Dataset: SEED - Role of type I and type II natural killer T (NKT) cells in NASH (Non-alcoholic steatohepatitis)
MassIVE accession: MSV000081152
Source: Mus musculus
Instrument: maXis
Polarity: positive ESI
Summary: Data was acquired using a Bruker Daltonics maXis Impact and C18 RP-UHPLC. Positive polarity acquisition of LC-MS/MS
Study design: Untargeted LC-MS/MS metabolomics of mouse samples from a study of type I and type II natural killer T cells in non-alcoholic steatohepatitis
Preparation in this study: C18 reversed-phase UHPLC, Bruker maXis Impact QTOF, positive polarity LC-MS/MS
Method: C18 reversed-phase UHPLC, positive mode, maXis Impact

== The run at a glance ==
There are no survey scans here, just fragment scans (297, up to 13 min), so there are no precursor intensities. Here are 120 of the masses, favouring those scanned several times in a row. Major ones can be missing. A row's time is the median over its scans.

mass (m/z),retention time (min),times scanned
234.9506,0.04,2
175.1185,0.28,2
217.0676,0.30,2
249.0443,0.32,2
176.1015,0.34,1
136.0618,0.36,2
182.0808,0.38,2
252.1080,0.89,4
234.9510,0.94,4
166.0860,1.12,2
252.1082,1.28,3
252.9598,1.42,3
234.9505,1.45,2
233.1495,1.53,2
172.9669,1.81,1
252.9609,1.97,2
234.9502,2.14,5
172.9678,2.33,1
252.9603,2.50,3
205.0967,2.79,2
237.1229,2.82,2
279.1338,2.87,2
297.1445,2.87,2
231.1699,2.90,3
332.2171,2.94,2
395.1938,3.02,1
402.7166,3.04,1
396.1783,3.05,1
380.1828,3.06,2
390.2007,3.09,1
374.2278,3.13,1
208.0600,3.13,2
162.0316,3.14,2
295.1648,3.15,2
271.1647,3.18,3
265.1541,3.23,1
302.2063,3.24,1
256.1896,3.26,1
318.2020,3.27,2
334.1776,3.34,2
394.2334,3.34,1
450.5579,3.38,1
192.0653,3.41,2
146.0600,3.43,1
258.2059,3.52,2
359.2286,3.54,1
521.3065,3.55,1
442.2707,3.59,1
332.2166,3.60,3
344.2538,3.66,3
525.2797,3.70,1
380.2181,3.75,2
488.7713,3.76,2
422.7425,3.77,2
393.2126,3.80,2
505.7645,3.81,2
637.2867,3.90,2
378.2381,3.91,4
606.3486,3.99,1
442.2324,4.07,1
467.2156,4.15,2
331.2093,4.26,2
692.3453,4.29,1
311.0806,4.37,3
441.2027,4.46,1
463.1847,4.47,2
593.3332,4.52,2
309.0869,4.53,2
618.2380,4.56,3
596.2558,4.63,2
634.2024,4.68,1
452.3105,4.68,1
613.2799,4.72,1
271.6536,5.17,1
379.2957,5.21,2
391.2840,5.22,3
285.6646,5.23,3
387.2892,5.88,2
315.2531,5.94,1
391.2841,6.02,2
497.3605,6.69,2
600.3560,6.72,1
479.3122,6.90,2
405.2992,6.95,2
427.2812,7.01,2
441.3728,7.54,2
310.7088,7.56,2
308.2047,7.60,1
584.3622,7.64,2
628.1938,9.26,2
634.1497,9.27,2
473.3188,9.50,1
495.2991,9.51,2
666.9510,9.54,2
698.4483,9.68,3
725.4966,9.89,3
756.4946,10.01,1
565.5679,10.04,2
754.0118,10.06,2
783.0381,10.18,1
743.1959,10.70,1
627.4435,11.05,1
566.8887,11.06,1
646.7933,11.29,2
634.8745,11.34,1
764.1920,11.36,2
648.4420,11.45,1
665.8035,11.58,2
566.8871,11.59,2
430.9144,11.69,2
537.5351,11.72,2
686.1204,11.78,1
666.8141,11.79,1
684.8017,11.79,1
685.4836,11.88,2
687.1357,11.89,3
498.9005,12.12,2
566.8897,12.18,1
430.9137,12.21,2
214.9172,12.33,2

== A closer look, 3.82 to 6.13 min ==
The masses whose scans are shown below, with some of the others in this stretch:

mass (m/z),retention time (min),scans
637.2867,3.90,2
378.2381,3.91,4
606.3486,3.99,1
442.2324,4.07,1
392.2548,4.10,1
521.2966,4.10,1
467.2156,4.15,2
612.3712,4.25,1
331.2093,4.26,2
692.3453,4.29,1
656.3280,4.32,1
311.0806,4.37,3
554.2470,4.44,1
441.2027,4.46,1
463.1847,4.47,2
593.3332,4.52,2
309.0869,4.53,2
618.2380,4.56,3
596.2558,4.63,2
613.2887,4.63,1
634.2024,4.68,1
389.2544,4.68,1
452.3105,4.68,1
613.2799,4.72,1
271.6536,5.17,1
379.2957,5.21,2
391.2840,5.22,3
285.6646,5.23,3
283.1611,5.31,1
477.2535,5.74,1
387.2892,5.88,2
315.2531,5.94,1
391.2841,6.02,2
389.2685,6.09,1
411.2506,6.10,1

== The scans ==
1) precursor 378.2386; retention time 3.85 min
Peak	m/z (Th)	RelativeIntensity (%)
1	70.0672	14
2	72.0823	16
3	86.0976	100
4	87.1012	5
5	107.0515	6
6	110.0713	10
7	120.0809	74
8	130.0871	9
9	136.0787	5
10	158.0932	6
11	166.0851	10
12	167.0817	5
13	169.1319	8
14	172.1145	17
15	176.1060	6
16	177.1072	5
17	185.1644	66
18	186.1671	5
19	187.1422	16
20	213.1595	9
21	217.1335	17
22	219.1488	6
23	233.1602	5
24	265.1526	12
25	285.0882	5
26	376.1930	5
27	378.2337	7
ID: Ion formula probably C20H32N3O4+. This scan alone may not settle the call.

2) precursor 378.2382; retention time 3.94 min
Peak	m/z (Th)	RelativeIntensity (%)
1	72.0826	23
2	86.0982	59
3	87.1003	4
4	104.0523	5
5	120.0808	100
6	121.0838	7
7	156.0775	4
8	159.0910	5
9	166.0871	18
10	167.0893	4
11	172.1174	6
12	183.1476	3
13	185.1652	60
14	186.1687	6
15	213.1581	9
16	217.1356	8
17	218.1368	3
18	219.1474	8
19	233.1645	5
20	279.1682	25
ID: Tentatively Val-Leu-Phe, CC(C)CC(NC(=O)C(N)C(C)C)C(=O)NC(Cc1ccccc1)C(=O)O or a related isomer (C20H31N3O4, [M+H]+). This scan alone may not settle the call. (p = 0.51).
Peak formulas, by exact mass: 120.0808 C8H10N+; 159.0910 C10H11N2+; 185.1652 C10H21N2O+; 233.1645 C14H21N2O+
Possible structures for C20H31N3O4 [M+H]+ (probability): Val-Leu-Phe, CC(C)CC(NC(=O)C(N)C(C)C)C(=O)NC(Cc1ccccc1)C(=O)O 0.09; Val-Ile-Phe, CCC(C)C(NC(=O)C(N)C(C)C)C(=O)NC(Cc1ccccc1)C(=O)O 0.05; Leu-Val-Phe, CC(C)CC(N)C(=O)NC(C(=O)NC(Cc1ccccc1)C(=O)O)C(C)C 0.04; Ile-Val-Phe, CCC(C)C(N)C(=O)NC(C(=O)NC(Cc1ccccc1)C(=O)O)C(C)C 0.03; not listed 0.79

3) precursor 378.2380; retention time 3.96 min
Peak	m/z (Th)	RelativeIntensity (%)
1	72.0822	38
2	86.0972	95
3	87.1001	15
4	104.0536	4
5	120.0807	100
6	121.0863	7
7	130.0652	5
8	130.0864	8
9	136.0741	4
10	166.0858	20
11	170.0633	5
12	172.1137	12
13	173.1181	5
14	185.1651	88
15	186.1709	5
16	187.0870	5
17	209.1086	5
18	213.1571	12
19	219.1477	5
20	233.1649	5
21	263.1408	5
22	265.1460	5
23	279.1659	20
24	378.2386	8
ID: Likely formula C20H31N3O4 ([M+H]+, ion C20H32N3O4+). (p = 0.99). Likely class: Polypeptides.
Peak formulas, by exact mass: 86.0972 C5H12N+; 120.0807 C8H10N+; 130.0652 C9H8N+; 130.0864 C6H12NO2+; 166.0858 C9H12NO2+; 185.1651 C10H21N2O+; 187.0870 C11H11N2O+; 233.1649 C14H21N2O+; 378.2386 C20H32N3O4+ (precursor)
Possible structures for C20H31N3O4 [M+H]+ (probability): Val-Leu-Phe, CC(C)CC(NC(=O)C(N)C(C)C)C(=O)NC(Cc1ccccc1)C(=O)O 0.19; Val-Ile-Phe, CCC(C)C(NC(=O)C(N)C(C)C)C(=O)NC(Cc1ccccc1)C(=O)O 0.08; not listed 0.73

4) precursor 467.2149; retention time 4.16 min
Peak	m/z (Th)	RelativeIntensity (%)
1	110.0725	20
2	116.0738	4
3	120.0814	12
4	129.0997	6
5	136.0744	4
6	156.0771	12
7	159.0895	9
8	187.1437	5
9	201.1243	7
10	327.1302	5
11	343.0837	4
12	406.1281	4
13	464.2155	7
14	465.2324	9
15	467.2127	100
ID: Likely formula C24H32N2O6 ([M+Na]+, ion C24H32N2NaO6+). This ion alone may not settle the call. (p = 0.71).
Peak formulas, by exact mass: 120.0814 C8H10N+; 159.0895 C8H12N2Na+; 187.1437 C9H19N2O2+; 201.1243 C12H18NaO+; 327.1302 C16H20N2NaO4+; 467.2127 C24H32N2NaO6+ (precursor)

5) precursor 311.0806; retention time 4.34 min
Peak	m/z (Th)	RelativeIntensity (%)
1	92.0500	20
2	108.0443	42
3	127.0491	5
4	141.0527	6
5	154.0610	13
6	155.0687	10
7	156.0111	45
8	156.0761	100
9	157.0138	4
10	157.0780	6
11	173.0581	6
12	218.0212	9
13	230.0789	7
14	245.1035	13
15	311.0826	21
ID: [M+H]+ of C12H14N4O4S, probably Sulfadimethoxine, COc1cc(NS(=O)(=O)c2ccc(N)cc2)nc(OC)n1. (p = 0.79). Likely class: Benzene and substituted derivatives.
Peak formulas, by exact mass: 92.0500 C6H6N+; 108.0443 C6H6NO+; 127.0491 C5H7N2O2+; 154.0610 C6H8N3O2+; 156.0111 C6H6NO2S+; 156.0761 C6H10N3O2+; 245.1035 C12H13N4O2+; 311.0826 C12H15N4O4S+ (precursor)
Possible structures for C12H14N4O4S [M+H]+ (probability): Sulfadimethoxine, COc1cc(NS(=O)(=O)c2ccc(N)cc2)nc(OC)n1 0.79; sulphamoprine, COc1cc(OC)nc(NS(=O)(=O)c2ccc(N)cc2)n1 0.09; Sulfadoxine, COc1ncnc(NS(=O)(=O)c2ccc(N)cc2)c1OC 0.05; not listed 0.07

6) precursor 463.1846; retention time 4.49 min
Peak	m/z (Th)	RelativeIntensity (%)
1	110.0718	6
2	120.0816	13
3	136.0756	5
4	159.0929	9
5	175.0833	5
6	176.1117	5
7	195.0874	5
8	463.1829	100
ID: [M+Na]+ of C24H28N2O6, probably Diferuloyl putrescine, COc1cc(C=CC(=O)NCCCCNC(=O)C=Cc2ccc(O)c(OC)c2)ccc1O. This ion alone may not settle the call. (p = 0.71).
Peak formulas, by exact mass: 120.0816 C8H10N+; 136.0756 C8H10NO+; 175.0833 C8H12N2NaO+; 463.1829 C24H28N2NaO6+ (precursor)

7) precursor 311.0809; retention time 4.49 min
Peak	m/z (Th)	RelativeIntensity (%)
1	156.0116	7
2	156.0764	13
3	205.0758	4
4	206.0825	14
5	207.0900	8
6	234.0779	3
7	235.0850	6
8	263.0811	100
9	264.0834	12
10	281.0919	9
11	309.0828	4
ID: Composition C12H15N4O4S+; not identified further.

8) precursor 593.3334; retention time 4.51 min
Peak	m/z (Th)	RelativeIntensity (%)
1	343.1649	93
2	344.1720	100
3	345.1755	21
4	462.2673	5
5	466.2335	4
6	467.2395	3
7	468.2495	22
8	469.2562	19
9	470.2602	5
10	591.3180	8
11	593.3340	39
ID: Likely formula C33H44N4O6 ([M+H]+, ion C33H45N4O6+). (p = 0.73).
Peak formulas, by exact mass: 343.1649 C19H23N2O4+; 344.1720 C19H24N2O4+•; 468.2495 C26H34N3O5+; 593.3340 C33H45N4O6+ (precursor)
Possible structures for C33H44N4O6 [M+H]+ (probability): CCC1=C(C)C(Cc2[nH]c(C=C3N=C(CC4NC(=O)C(C)C4CC)C(C)=C3CCC(=O)O)c(CCC(=O)O)c2C)NC1=O (in silico) 0.16; not listed 0.84

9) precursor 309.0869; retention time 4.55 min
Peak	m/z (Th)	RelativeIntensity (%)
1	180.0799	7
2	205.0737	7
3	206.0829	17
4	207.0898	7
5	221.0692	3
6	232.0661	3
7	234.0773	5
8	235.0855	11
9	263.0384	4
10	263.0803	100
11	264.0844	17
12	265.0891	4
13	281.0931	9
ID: [M+H]+ of C17H12N2O4, probably Flazin, O=C(O)c1cc2c([nH]c3ccccc32)c(-c2ccc(CO)o2)n1. (p = 0.81). Likely class: Harmala alkaloids.
Peak formulas, by exact mass: 180.0799 C13H10N+; 206.0829 C14H10N2+•; 235.0855 C15H11N2O+; 263.0803 C16H11N2O2+
Possible structures for C17H12N2O4 [M+H]+ (probability): Flazin, O=C(O)c1cc2c([nH]c3ccccc32)c(-c2ccc(CO)o2)n1 0.81; not listed 0.19

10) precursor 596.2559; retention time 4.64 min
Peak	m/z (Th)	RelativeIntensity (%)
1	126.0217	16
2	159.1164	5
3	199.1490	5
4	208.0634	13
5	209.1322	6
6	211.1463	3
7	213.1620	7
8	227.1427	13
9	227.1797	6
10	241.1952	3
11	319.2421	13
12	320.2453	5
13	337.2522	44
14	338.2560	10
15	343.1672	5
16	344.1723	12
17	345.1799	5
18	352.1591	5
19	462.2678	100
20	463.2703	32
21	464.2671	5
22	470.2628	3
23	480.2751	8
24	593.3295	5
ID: Tentatively 3-Sulfocholyltaurine, CC(CCC(=O)NCCS(=O)(=O)O)C1CCC2C3C(O)CC4CC(OS(=O)(=O)O)CCC4(C)C3CC(O)C12C or a related isomer (C26H45NO10S2, [M+H]+). (p = 0.52). Likely class: Steroids and steroid derivatives.
Peak formulas, by exact mass: 126.0217 C2H8NO3S+; 159.1164 C12H15+; 208.0634 C7H14NO4S+; 209.1322 C16H17+; 227.1427 C16H19O+; 227.1797 C17H23+; 319.2421 C24H31+; 337.2522 C24H33O+; 352.1591 C14H26NO9+; 462.2678 C22H40NO9+; 464.2671 C22H42NO7S+
Possible structures for C26H45NO10S2 [M+H]+ (probability): 3-Sulfocholyltaurine, CC(CCC(=O)NCCS(=O)(=O)O)C1CCC2C3C(O)CC4CC(OS(=O)(=O)O)CCC4(C)C3CC(O)C12C 0.40; CC(CCC(=O)NCCS(=O)(=O)O)C1CCC2C3C(OS(=O)(=O)O)CC4CC(O)CCC4(C)C3CC(O)C12C 0.13; CC(CCC(=O)NCCS(=O)(=O)O)C1CCC2C3C(OS(=O)(=O)O)C(O)C4CC(O)CCC4(C)C3CCC12C 0.06; not listed 0.41

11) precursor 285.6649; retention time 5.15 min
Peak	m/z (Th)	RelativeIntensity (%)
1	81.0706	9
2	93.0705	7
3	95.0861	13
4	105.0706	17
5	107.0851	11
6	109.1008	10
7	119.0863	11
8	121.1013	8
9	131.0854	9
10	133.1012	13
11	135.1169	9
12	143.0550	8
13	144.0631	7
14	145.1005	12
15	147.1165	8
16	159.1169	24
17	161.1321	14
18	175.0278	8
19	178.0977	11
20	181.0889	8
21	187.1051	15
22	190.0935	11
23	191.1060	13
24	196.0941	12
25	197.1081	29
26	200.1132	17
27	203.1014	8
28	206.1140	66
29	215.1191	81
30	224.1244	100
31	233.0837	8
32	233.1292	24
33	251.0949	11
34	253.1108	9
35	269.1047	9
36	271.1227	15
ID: No formula scored well. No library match.

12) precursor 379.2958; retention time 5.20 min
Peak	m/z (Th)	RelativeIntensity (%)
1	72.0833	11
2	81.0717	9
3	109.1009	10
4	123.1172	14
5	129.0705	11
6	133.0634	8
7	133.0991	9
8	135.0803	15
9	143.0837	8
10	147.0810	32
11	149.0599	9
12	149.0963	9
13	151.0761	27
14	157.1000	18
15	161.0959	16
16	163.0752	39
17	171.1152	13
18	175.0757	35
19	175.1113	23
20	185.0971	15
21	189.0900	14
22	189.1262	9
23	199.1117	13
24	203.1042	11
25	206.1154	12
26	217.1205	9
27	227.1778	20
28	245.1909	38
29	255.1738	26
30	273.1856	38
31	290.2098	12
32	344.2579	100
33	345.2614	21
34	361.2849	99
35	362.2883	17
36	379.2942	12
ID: Likely formula C22H38N2O3 ([M+H]+, ion C22H39N2O3+). (p = 0.77).
Peak formulas, by exact mass: 109.1009 C8H13+; 123.1172 C9H15+; 129.0705 C10H9+; 135.0803 C9H11O+; 147.0810 C10H11O+; 149.0599 C9H9O2+; 149.0963 C10H13O+; 151.0761 C9H11O2+; 161.0959 C11H13O+; 163.0752 C10H11O2+; 175.0757 C11H11O2+; 175.1113 C12H15O+; 189.0900 C12H13O2+; 199.1117 C14H15O+; 245.1909 C17H25O+; 344.2579 C22H34NO2+; 361.2849 C22H37N2O2+; 379.2942 C22H39N2O3+ (precursor)

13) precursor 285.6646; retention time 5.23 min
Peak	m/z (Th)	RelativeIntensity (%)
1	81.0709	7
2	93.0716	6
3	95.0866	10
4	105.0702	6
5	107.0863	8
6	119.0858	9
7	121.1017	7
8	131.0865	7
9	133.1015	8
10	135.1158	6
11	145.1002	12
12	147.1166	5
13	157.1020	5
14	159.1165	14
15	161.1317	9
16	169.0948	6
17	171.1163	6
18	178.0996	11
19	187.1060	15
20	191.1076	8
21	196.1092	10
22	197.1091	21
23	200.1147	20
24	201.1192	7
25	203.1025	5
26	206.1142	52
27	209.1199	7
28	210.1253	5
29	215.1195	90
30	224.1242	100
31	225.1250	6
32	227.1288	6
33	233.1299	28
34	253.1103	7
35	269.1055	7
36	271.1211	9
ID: No formula scored well. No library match.

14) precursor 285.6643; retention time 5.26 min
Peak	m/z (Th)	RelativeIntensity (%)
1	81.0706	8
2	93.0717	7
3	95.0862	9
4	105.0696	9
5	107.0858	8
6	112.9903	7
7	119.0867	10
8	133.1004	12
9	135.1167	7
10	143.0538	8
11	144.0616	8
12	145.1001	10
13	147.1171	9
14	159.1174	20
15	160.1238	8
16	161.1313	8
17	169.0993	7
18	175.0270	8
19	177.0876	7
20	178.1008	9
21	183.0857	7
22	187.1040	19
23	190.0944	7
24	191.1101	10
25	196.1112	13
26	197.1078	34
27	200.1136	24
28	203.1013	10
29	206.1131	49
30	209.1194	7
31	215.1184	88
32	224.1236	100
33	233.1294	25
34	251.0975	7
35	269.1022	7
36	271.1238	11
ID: No formula scored well. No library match.

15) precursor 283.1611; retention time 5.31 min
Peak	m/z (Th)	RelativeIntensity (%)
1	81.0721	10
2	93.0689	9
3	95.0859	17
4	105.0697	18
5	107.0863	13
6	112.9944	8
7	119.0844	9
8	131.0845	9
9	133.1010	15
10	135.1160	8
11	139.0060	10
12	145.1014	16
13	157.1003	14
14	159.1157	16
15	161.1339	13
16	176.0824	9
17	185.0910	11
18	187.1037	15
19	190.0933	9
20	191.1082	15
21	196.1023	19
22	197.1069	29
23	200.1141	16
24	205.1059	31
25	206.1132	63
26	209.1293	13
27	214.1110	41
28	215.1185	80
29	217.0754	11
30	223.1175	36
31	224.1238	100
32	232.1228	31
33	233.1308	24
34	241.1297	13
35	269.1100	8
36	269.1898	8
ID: No formula scored well. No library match.

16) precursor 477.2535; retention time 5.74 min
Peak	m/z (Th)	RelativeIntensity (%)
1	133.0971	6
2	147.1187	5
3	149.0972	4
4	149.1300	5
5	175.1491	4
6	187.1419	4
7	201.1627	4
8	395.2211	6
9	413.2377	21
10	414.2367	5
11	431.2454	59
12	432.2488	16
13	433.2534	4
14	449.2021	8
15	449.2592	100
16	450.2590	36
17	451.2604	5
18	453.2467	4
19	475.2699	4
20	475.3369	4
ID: Mass differences fit CO to 449.2592, CH2O2 + H2O to 413.2377. By mass alone: 133.0971 C5H13N2O2+. No formula scored well. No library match.

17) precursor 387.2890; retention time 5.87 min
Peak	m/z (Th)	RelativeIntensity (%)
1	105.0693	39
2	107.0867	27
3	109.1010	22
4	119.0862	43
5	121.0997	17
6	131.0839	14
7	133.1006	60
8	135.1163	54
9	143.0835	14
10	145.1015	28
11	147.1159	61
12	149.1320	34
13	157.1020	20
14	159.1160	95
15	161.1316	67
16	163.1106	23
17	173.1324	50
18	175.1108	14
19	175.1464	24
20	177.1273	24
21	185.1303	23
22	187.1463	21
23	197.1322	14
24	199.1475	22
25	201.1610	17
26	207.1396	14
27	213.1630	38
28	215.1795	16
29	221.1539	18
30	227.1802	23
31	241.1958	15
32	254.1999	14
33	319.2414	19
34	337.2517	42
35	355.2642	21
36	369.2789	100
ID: [M+H-2H2O]+ of C25H42O5; probably COC(=O)CCC(C)C1CCC2C3C(O)C(O)C4CC(O)CCC4(C)C3CCC12C or a near isomer. (p = 0.83). Likely class: Steroids and steroid derivatives.
Peak formulas, by exact mass: 105.0693 C8H9+; 109.1010 C8H13+; 119.0862 C9H11+; 133.1006 C10H13+; 135.1163 C10H15+; 145.1015 C11H13+; 147.1159 C11H15+; 149.1320 C11H17+; 157.1020 C12H13+; 159.1160 C12H15+; 161.1316 C12H17+; 163.1106 C11H15O+; 173.1324 C13H17+; 175.1108 C12H15O+; 177.1273 C12H17O+; 197.1322 C15H17+; 199.1475 C15H19+; 213.1630 C16H21+; 215.1795 C16H23+; 221.1539 C14H21O2+; 227.1802 C17H23+; 241.1958 C18H25+; 319.2414 C24H31+; 337.2517 C24H33O+; 355.2642 C24H35O2+; 369.2789 C25H37O2+
Possible structures (probability): COC(=O)CCC(C)C1CCC2C3C(O)C(O)C4CC(O)CCC4(C)C3CCC12C as [M+H-2H2O]+ 0.23; COC(=O)CCC(C)C1CCC2C3C(O)CC4(O)CC(O)CCC4(C)C3CCC12C as [M+H-2H2O]+ 0.08; COC(=O)CCC(C)C1CCC2C3CC(=O)C4CC(O)CCC4(C)C3CCC12C as [M+H-H2O]+ 0.04; not listed 0.65

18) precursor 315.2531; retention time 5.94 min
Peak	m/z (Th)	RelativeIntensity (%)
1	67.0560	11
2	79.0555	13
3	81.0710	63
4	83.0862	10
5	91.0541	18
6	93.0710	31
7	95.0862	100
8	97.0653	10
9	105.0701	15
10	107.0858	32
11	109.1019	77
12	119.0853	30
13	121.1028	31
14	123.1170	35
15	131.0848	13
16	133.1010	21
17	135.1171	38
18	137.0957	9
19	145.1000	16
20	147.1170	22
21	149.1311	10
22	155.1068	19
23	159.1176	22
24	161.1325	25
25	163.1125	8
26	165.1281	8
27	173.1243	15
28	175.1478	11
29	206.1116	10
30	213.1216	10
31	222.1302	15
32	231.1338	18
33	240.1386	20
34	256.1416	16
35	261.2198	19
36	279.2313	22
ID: Likely formula C18H34O4 ([M+H]+, ion C18H35O4+). (p = 0.87).
Peak formulas, by exact mass: 83.0862 C6H11+; 91.0541 C7H7+; 95.0862 C7H11+; 97.0653 C6H9O+; 105.0701 C8H9+; 107.0858 C8H11+; 109.1019 C8H13+; 119.0853 C9H11+; 123.1170 C9H15+; 131.0848 C10H11+; 133.1010 C10H13+; 135.1171 C10H15+; 137.0957 C9H13O+; 147.1170 C11H15+; 155.1068 C9H15O2+; 159.1176 C12H15+; 161.1325 C12H17+; 163.1125 C11H15O+; 165.1281 C11H17O+; 279.2313 C18H31O2+
Possible structures for C18H34O4 [M+H]+ (probability): 18-hydroxy-(9,10)-epoxy-octadecanoate, O=C(O)CCCCCCCC1OC1CCCCCCCCO 0.11; not listed 0.89

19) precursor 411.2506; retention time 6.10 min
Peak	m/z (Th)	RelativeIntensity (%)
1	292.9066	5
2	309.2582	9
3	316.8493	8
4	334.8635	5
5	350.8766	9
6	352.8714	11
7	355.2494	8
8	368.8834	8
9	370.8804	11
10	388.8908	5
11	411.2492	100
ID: Ion formula probably C24H36NaO4+. This scan alone may not settle the call.

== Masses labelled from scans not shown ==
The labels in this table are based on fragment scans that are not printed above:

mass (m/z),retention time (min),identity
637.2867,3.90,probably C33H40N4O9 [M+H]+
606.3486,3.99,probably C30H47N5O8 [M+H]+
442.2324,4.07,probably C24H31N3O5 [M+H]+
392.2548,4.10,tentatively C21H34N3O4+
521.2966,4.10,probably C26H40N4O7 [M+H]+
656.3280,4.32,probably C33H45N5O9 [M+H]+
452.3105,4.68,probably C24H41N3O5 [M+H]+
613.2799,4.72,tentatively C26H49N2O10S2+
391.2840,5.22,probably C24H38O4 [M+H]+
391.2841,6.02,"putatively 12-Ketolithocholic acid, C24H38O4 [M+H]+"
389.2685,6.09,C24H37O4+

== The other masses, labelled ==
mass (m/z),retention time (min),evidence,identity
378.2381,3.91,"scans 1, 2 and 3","tentatively Val-Leu-Phe or an isomer, C20H31N3O4 [M+H]+"
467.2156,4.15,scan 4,probably C24H32N2O6 [M+Na]+
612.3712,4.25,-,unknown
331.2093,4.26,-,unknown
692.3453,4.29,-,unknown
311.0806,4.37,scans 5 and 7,"likely Sulfadimethoxine, C12H14N4O4S [M+H]+, often an added standard"
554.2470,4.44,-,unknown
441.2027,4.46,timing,probably [M+H]+ of the molecule that gives 463.1847 (likely Diferuloyl putrescine)
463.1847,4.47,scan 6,"likely Diferuloyl putrescine, C24H28N2O6 [M+Na]+"
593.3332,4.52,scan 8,probably C33H44N4O6 [M+H]+
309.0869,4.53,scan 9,"likely Flazin, C17H12N2O4 [M+H]+"
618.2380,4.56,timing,probably [M+Na]+ of the molecule that gives 596.2558 (tentatively 3-Sulfocholyltaurine or an isomer)
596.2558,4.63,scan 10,"tentatively 3-Sulfocholyltaurine or an isomer, C26H45NO10S2 [M+H]+"
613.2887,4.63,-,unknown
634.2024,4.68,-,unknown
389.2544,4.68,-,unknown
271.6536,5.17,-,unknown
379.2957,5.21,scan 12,probably C22H38N2O3 [M+H]+
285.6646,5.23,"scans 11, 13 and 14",unknown
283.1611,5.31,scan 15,unknown
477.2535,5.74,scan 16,unknown
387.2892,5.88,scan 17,"likely COC(=O)CCC(C)C1CCC2C3C(O)C(O)C4CC(O)CCC4(C)C3CCC12C or an isomer, C25H42O5 [M+H-2H2O]+"
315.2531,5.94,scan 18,probably C18H34O4 [M+H]+
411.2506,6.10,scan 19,tentatively C24H36NaO4+

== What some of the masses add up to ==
- At 4.47 min, 2 masses probably come from one molecule, likely Diferuloyl putrescine (C24H28N2O6): 463.1847 [M+Na]+ and 441.2027 [M+H]+.
- At 4.63 min, 2 masses probably come from one molecule, tentatively 3-Sulfocholyltaurine or an isomer (C26H45NO10S2): 596.2558 [M+H]+ and 618.2380 [M+Na]+.